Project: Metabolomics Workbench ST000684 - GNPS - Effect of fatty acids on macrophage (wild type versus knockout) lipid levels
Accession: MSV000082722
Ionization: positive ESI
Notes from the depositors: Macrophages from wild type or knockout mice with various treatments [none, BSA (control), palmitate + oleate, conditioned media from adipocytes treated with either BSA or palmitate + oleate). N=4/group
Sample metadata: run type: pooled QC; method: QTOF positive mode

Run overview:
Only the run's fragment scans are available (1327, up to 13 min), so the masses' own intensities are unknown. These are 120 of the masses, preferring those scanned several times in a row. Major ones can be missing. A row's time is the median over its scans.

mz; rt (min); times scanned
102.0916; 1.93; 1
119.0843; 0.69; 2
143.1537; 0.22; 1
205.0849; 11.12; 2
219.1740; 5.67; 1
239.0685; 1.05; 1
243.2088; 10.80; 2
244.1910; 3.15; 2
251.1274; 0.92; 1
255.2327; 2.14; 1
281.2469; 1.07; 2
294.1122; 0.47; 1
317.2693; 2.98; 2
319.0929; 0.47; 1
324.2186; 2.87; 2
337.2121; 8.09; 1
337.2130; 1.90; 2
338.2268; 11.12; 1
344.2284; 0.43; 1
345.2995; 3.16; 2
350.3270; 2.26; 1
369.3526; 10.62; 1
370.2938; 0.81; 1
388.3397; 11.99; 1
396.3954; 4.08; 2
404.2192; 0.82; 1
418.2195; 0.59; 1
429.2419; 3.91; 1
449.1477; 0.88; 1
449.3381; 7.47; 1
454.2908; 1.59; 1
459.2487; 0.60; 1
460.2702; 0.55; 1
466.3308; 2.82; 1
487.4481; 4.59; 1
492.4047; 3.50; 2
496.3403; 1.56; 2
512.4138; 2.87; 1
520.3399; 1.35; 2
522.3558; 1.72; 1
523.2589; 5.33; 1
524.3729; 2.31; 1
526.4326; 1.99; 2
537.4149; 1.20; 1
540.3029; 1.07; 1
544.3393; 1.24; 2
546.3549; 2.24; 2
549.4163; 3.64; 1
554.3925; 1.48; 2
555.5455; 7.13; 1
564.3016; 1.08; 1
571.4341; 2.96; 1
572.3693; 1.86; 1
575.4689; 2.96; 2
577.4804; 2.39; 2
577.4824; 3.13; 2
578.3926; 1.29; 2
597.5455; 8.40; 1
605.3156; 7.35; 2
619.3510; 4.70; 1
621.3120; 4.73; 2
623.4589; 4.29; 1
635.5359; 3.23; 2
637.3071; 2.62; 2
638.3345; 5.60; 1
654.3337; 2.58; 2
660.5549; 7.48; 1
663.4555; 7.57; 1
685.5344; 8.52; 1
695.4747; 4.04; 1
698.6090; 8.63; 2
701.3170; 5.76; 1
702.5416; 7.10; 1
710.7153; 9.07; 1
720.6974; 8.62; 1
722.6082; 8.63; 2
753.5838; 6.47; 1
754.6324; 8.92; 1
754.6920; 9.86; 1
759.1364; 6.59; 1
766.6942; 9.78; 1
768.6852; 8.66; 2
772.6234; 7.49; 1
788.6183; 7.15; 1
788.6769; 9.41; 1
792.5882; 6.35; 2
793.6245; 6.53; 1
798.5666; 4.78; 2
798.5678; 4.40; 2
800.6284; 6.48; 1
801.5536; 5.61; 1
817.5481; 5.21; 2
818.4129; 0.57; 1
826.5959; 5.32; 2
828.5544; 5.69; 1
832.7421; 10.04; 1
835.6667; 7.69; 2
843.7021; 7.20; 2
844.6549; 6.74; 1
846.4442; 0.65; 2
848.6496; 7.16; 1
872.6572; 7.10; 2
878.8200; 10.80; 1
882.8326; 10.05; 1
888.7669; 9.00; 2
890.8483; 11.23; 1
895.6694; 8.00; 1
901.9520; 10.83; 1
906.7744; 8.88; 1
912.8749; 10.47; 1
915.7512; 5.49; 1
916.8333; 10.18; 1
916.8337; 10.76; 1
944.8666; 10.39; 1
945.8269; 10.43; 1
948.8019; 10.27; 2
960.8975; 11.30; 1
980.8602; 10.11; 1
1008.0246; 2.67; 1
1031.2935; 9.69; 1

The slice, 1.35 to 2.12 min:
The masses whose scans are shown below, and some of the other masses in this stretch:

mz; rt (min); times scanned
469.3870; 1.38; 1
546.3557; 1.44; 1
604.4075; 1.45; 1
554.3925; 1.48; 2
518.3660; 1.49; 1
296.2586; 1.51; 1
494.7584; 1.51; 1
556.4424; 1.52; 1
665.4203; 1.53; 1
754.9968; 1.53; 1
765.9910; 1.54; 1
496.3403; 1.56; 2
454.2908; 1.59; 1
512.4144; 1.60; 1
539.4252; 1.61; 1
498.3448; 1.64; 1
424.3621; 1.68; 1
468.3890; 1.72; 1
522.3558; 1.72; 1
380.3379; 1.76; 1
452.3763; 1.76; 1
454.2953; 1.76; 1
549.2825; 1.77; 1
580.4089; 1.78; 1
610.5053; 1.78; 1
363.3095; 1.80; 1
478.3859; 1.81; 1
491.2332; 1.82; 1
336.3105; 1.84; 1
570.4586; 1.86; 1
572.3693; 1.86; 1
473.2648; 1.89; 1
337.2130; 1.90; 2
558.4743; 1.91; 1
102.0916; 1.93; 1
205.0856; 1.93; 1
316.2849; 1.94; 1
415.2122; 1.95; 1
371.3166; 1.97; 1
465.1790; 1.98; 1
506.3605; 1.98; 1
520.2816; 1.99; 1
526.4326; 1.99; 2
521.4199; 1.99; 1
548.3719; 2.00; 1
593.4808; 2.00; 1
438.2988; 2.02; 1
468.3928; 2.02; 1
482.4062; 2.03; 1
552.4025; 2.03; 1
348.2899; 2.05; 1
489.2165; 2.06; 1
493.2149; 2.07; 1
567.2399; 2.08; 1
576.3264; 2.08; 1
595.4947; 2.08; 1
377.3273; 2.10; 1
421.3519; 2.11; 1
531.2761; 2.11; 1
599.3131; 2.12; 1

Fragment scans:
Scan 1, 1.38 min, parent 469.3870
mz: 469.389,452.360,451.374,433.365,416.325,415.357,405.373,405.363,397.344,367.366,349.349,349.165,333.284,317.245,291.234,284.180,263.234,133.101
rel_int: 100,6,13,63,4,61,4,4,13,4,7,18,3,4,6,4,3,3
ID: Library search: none. No confident formula. Mass differences fit H2O to 451.374, 2 H2O to 433.365.

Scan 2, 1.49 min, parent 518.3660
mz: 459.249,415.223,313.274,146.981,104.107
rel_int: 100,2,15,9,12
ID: Ion formula probably C27H52NO8+. A better scan would help confirm this.

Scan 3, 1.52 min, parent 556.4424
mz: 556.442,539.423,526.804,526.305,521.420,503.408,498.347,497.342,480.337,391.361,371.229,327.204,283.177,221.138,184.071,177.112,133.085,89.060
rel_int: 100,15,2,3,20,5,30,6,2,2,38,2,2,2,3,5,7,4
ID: The ion is C28H62NO9+. A better scan would help confirm this.

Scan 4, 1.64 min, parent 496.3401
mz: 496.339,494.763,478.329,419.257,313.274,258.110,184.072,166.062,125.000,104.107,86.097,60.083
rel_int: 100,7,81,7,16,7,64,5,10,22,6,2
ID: [M+H]+ of LPC 16:0, C24H50NO7P (rule-based lipid annotation). The spectrum gives chain length, not branching or attachment site.
Fragment ions:
- 86.097 C5H12N+
- 104.107 C5H14NO+
- 125.000 C2H6O4P+
- 166.062 C5H13NO3P+
- 184.072 C5H15NO4P+
- 313.274 C19H37O3+
- 419.257 C21H40O6P+
- 478.329 C24H49NO6P+ loss of H2O
- 496.339 precursor

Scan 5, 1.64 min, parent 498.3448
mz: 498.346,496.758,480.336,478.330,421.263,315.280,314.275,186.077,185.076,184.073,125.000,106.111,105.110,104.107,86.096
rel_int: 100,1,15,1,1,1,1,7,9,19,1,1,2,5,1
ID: Ion formula probably C24H51NO7P+. The selected precursor is its M+2 isotope peak.

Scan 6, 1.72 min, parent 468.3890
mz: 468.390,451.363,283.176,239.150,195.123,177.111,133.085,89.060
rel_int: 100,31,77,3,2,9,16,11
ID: Tentatively Hexaethylene glycol monododecyl ether, CCCCCCCCCCCCOCCOCCOCCOCCOCCOCCO or a related isomer (C24H50O7, [M+NH4]+). Confidence 0.51.
Fragment ions:
- 283.176 C12H27O7+
- 451.363 C24H51O7+ loss of NH3
- 468.390 precursor
Possible structures for C24H50O7 [M+NH4]+ (probability):
- Hexaethylene glycol monododecyl ether, CCCCCCCCCCCCOCCOCCOCCOCCOCCOCCO: 0.36
- CCCCCCCCCCC(C)OCCOCCOCCOCCOCCOCCO (in silico): 0.04
- CCCCCCCC(CCCC)OCCOCCOCCOCCOCCOCCO: 0.03
- not listed: 0.57

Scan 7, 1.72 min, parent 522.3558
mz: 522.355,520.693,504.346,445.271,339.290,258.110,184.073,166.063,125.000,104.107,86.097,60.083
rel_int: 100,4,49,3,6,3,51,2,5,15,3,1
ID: LPC 18:1, C26H52NO7P, [M+H]+; lysophosphatidylcholine by its class-specific fragments.
Fragment ions:
- 86.097 C5H12N+
- 104.107 C5H14NO+
- 125.000 C2H6O4P+
- 166.063 C5H13NO3P+
- 184.073 C5H15NO4P+
- 258.110 C8H21NO6P+
- 339.290 C21H39O3+
- 445.271 C23H42O6P+
- 504.346 C26H51NO6P+ loss of H2O
- 522.355 precursor

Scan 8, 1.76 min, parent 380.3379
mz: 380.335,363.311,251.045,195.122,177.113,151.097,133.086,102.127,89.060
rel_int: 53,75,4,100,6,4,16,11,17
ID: [M+NH4]+ of C20H42O5; probably 3,6,9,12-Tetraoxatetracosan-1-ol, CCCCCCCCCCCCOCCOCCOCCOCCO or a near isomer. Confidence 0.79.
Fragment ions:
- 195.122 C8H19O5+
- 363.311 C20H43O5+ loss of NH3
- 380.335 precursor

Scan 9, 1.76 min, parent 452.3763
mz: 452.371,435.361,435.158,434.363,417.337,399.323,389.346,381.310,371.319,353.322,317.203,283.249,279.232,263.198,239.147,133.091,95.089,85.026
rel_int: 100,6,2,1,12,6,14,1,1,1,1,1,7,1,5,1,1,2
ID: Ion formula probably C27H50NO4+. A better scan would help confirm this.

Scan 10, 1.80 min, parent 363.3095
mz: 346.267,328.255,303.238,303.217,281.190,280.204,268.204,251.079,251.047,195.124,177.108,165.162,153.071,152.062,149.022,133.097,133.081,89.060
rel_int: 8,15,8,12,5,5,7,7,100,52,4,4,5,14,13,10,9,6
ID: Elutes with scan 8, and together they fit one molecule, C20H42O5, as [M+NH4]+ there and [M+H]+ here. The ion is then C20H43O5+.

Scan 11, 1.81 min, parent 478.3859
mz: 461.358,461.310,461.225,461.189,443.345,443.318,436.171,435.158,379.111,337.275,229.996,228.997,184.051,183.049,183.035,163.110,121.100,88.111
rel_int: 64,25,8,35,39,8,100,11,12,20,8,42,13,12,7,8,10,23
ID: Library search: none. No confident formula. Mass differences fit NH3 to 461.358. By mass alone: 121.100 C9H13+, 88.111 C5H14N+.

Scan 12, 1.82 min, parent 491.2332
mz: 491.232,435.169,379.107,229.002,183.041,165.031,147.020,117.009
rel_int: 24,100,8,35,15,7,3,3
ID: Ion formula probably C23H41O7P2+. Confidence 0.59. Likely class: Benzene and substituted derivatives.
Fragment ions:
- 165.031 C5H10O4P+
- 229.002 C5H11O6P2+
- 379.107 C15H25O7P2+
- 435.169 C19H33O7P2+ loss of C4H8
- 491.232 precursor

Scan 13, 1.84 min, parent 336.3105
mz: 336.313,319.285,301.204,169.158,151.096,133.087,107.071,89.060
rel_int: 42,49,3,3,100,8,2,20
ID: Tentatively Triethylene Glycol Monododecyl Ether, CCCCCCCCCCCCOCCOCCOCCO or a related isomer (C18H38O4, [M+NH4]+). Confidence 0.70.
Fragment ions:
- 151.096 C6H15O4+
- 319.285 C18H39O4+ loss of NH3
- 336.313 precursor

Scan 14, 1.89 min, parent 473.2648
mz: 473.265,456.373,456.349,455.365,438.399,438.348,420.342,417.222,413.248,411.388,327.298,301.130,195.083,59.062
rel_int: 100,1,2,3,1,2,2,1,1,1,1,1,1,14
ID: Ion formula probably C22H43NaO7P+. This ion alone may not settle the call.

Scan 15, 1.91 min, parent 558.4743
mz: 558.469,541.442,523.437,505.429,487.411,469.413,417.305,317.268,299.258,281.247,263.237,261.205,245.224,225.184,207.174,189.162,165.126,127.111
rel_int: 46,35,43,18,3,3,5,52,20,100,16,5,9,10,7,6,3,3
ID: Ion formula probably C32H64NO6+. Confidence 0.89.
Fragment ions:
- 207.174 C14H23O+
- 225.184 C14H25O2+
- 245.224 C18H29+
- 261.205 C14H29O4+
- 263.237 C18H31O+
- 281.247 C18H33O2+
- 299.258 C18H35O3+
- 317.268 C18H37O4+
- 523.437 C32H59O5+ loss of H2O + NH3
- 541.442 C32H61O6+ loss of NH3
- 558.469 precursor

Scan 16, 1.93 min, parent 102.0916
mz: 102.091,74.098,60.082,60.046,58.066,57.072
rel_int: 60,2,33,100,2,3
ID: Ion formula probably C5H12NO+.

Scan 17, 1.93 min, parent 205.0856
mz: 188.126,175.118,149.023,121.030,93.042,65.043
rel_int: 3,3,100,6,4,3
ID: Likely Monobutyl phthalate, CCCCOC(=O)c1ccccc1C(=O)O (C12H14O4, [M+H-H2O]+). Confidence 0.73. Likely class: Benzene and substituted derivatives. A better scan would help confirm this.
Fragment ions:
- 149.023 C8H5O3+ (piece *C(=O)c1ccccc1C(=O)O)
Possible structures for C12H14O4 [M+H-H2O]+ (probability):
- Monobutyl phthalate, CCCCOC(=O)c1ccccc1C(=O)O: 0.73
- not listed: 0.27

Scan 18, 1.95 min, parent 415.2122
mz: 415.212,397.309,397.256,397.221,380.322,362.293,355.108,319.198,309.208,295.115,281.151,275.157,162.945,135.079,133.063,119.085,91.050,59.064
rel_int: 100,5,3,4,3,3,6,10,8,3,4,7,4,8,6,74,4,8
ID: Ion C24H31O6+, likely [M+H]+ of C24H30O6; structure open. Confidence 0.79.
Fragment ions:
- 119.085 C9H11+
- 135.079 C9H11O+
- 415.212 precursor
Possible structures for C24H30O6 [M+H]+ (probability):
- Dimethyldibenzylidene sorbitol, Cc1ccc(C2OC3COC(c4ccc(C)c(C)c4)OC3C(C(O)CO)O2)cc1C: 0.24
- CCc1ccc(C2OC3COC(c4ccc(CC)cc4)OC3C(C(O)CO)O2)cc1: 0.20
- CCc1cccc(C2OC3COC(c4cccc(CC)c4)OC3C(C(O)CO)O2)c1: 0.05
- Cc1cc(C)cc(C2OC3COC(c4cc(C)cc(C)c4)OC3C(C(O)CO)O2)c1: 0.04
- Cc1ccc(C)c(C2OC3COC(c4cc(C)ccc4C)OC3C(C(O)CO)O2)c1: 0.03
- not listed: 0.44

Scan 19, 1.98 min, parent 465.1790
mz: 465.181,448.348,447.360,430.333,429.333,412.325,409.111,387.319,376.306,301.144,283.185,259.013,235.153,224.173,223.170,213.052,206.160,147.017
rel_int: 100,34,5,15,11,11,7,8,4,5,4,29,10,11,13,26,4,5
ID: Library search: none. No confident formula.

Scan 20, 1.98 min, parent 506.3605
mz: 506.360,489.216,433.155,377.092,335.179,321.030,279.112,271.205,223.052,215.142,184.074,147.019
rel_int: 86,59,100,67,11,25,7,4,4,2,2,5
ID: Ion formula probably C26H53NO6P+. Much of the strong signal is not assigned to this ion.

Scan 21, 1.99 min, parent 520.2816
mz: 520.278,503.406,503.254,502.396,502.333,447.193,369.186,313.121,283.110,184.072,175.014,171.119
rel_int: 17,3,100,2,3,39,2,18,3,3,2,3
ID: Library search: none. Formula candidates: C27H42N3O5S+, score 0.16. Mass differences fit NH3 to 503.254.

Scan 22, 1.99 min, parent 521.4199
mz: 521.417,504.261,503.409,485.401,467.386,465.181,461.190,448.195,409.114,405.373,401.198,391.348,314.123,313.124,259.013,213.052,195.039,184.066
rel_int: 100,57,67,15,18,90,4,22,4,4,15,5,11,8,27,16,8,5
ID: Ion formula probably C32H57O5+.

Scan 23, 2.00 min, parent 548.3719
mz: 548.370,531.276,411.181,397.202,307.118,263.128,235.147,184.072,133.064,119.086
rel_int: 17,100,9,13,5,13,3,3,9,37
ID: The ion is C28H55NO7P+. Much of the strong signal is not assigned to this ion.

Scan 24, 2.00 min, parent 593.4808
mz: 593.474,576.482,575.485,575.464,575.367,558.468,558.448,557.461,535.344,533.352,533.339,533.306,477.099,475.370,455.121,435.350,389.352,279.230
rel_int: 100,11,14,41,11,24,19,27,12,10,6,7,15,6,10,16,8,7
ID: Ion formula probably C36H65O6+. A better scan would help confirm this.

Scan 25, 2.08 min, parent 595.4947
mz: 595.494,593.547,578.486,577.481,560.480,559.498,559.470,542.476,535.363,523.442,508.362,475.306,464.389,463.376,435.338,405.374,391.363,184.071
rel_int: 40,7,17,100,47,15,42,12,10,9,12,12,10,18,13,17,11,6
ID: Ion C36H67O6+, likely [M+H]+ of C36H66O6; structure open. Confidence 0.76.
Fragment ions:
- 405.374 C27H49O2+
- 463.376 C29H51O4+
- 559.470 C36H63O4+ loss of 2 H2O
- 560.480 C36H64O4+•
- 577.481 C36H65O5+ loss of H2O
- 595.494 precursor

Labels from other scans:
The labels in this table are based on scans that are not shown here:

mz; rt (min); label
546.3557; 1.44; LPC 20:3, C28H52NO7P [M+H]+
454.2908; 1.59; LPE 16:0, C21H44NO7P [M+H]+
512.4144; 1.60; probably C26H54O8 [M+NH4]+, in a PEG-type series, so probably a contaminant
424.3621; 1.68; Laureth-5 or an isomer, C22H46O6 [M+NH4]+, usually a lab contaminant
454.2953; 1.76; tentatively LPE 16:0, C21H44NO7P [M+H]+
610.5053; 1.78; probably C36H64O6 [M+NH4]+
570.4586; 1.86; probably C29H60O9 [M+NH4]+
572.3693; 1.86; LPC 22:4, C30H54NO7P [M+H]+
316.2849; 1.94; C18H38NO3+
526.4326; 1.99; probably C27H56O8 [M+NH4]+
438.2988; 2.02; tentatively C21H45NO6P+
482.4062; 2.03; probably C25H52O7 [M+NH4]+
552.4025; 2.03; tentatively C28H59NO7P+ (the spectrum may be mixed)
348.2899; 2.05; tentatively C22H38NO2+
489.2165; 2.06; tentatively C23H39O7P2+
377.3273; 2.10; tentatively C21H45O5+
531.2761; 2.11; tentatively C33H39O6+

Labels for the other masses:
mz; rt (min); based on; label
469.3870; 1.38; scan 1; unassigned
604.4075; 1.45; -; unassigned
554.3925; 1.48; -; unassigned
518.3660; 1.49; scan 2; tentatively C27H52NO8+
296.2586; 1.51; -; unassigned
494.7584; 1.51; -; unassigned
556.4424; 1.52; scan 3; probably C28H62NO9+, in a PEG-type series, so probably a contaminant
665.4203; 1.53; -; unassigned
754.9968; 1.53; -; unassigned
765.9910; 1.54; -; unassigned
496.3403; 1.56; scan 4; LPC 16:0, C24H50NO7P [M+H]+
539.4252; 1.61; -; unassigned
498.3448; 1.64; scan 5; perhaps an isotope peak of C24H51NO7P+
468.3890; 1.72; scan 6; tentatively Hexaethylene glycol monododecyl ether or an isomer, C24H50O7 [M+NH4]+, usually a lab contaminant
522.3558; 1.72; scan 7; LPC 18:1, C26H52NO7P [M+H]+
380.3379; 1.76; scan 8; likely 3,6,9,12-Tetraoxatetracosan-1-ol or an isomer, C20H42O5 [M+NH4]+, usually a lab contaminant
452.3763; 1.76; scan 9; tentatively C27H50NO4+
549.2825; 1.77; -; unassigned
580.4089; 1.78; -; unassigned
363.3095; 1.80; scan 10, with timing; probably [M+H]+ of the molecule that gives 380.3379 (likely 3,6,9,12-Tetraoxatetracosan-1-ol or an isomer), usually a lab contaminant
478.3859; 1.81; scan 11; unassigned
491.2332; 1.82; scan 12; tentatively C23H41O7P2+
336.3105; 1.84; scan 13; tentatively Triethylene Glycol Monododecyl Ether or an isomer, C18H38O4 [M+NH4]+, usually a lab contaminant
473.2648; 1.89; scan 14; tentatively C22H43NaO7P+
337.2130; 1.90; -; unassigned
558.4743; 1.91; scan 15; tentatively C32H64NO6+
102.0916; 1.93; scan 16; tentatively C5H12NO+
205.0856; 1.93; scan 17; likely Monobutyl phthalate, C12H14O4 [M+H-H2O]+, usually a lab contaminant
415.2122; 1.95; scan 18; probably C24H30O6 [M+H]+
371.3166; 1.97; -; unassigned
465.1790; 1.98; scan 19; unassigned
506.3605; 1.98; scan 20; tentatively C26H53NO6P+ (the spectrum may be mixed)
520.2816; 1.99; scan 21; unassigned
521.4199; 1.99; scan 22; tentatively C32H57O5+
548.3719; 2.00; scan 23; probably C28H55NO7P+ (the spectrum may be mixed)
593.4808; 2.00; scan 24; tentatively C36H65O6+
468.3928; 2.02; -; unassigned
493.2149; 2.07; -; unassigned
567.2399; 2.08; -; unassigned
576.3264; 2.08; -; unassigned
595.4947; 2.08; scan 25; probably C36H66O6 [M+H]+
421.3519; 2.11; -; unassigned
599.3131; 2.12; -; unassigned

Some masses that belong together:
- At 1.76 min, 2 masses probably come from one molecule, likely 3,6,9,12-Tetraoxatetracosan-1-ol or an isomer (C20H42O5), usually a lab contaminant: 380.3379 [M+NH4]+ and 363.3095 [M+H]+.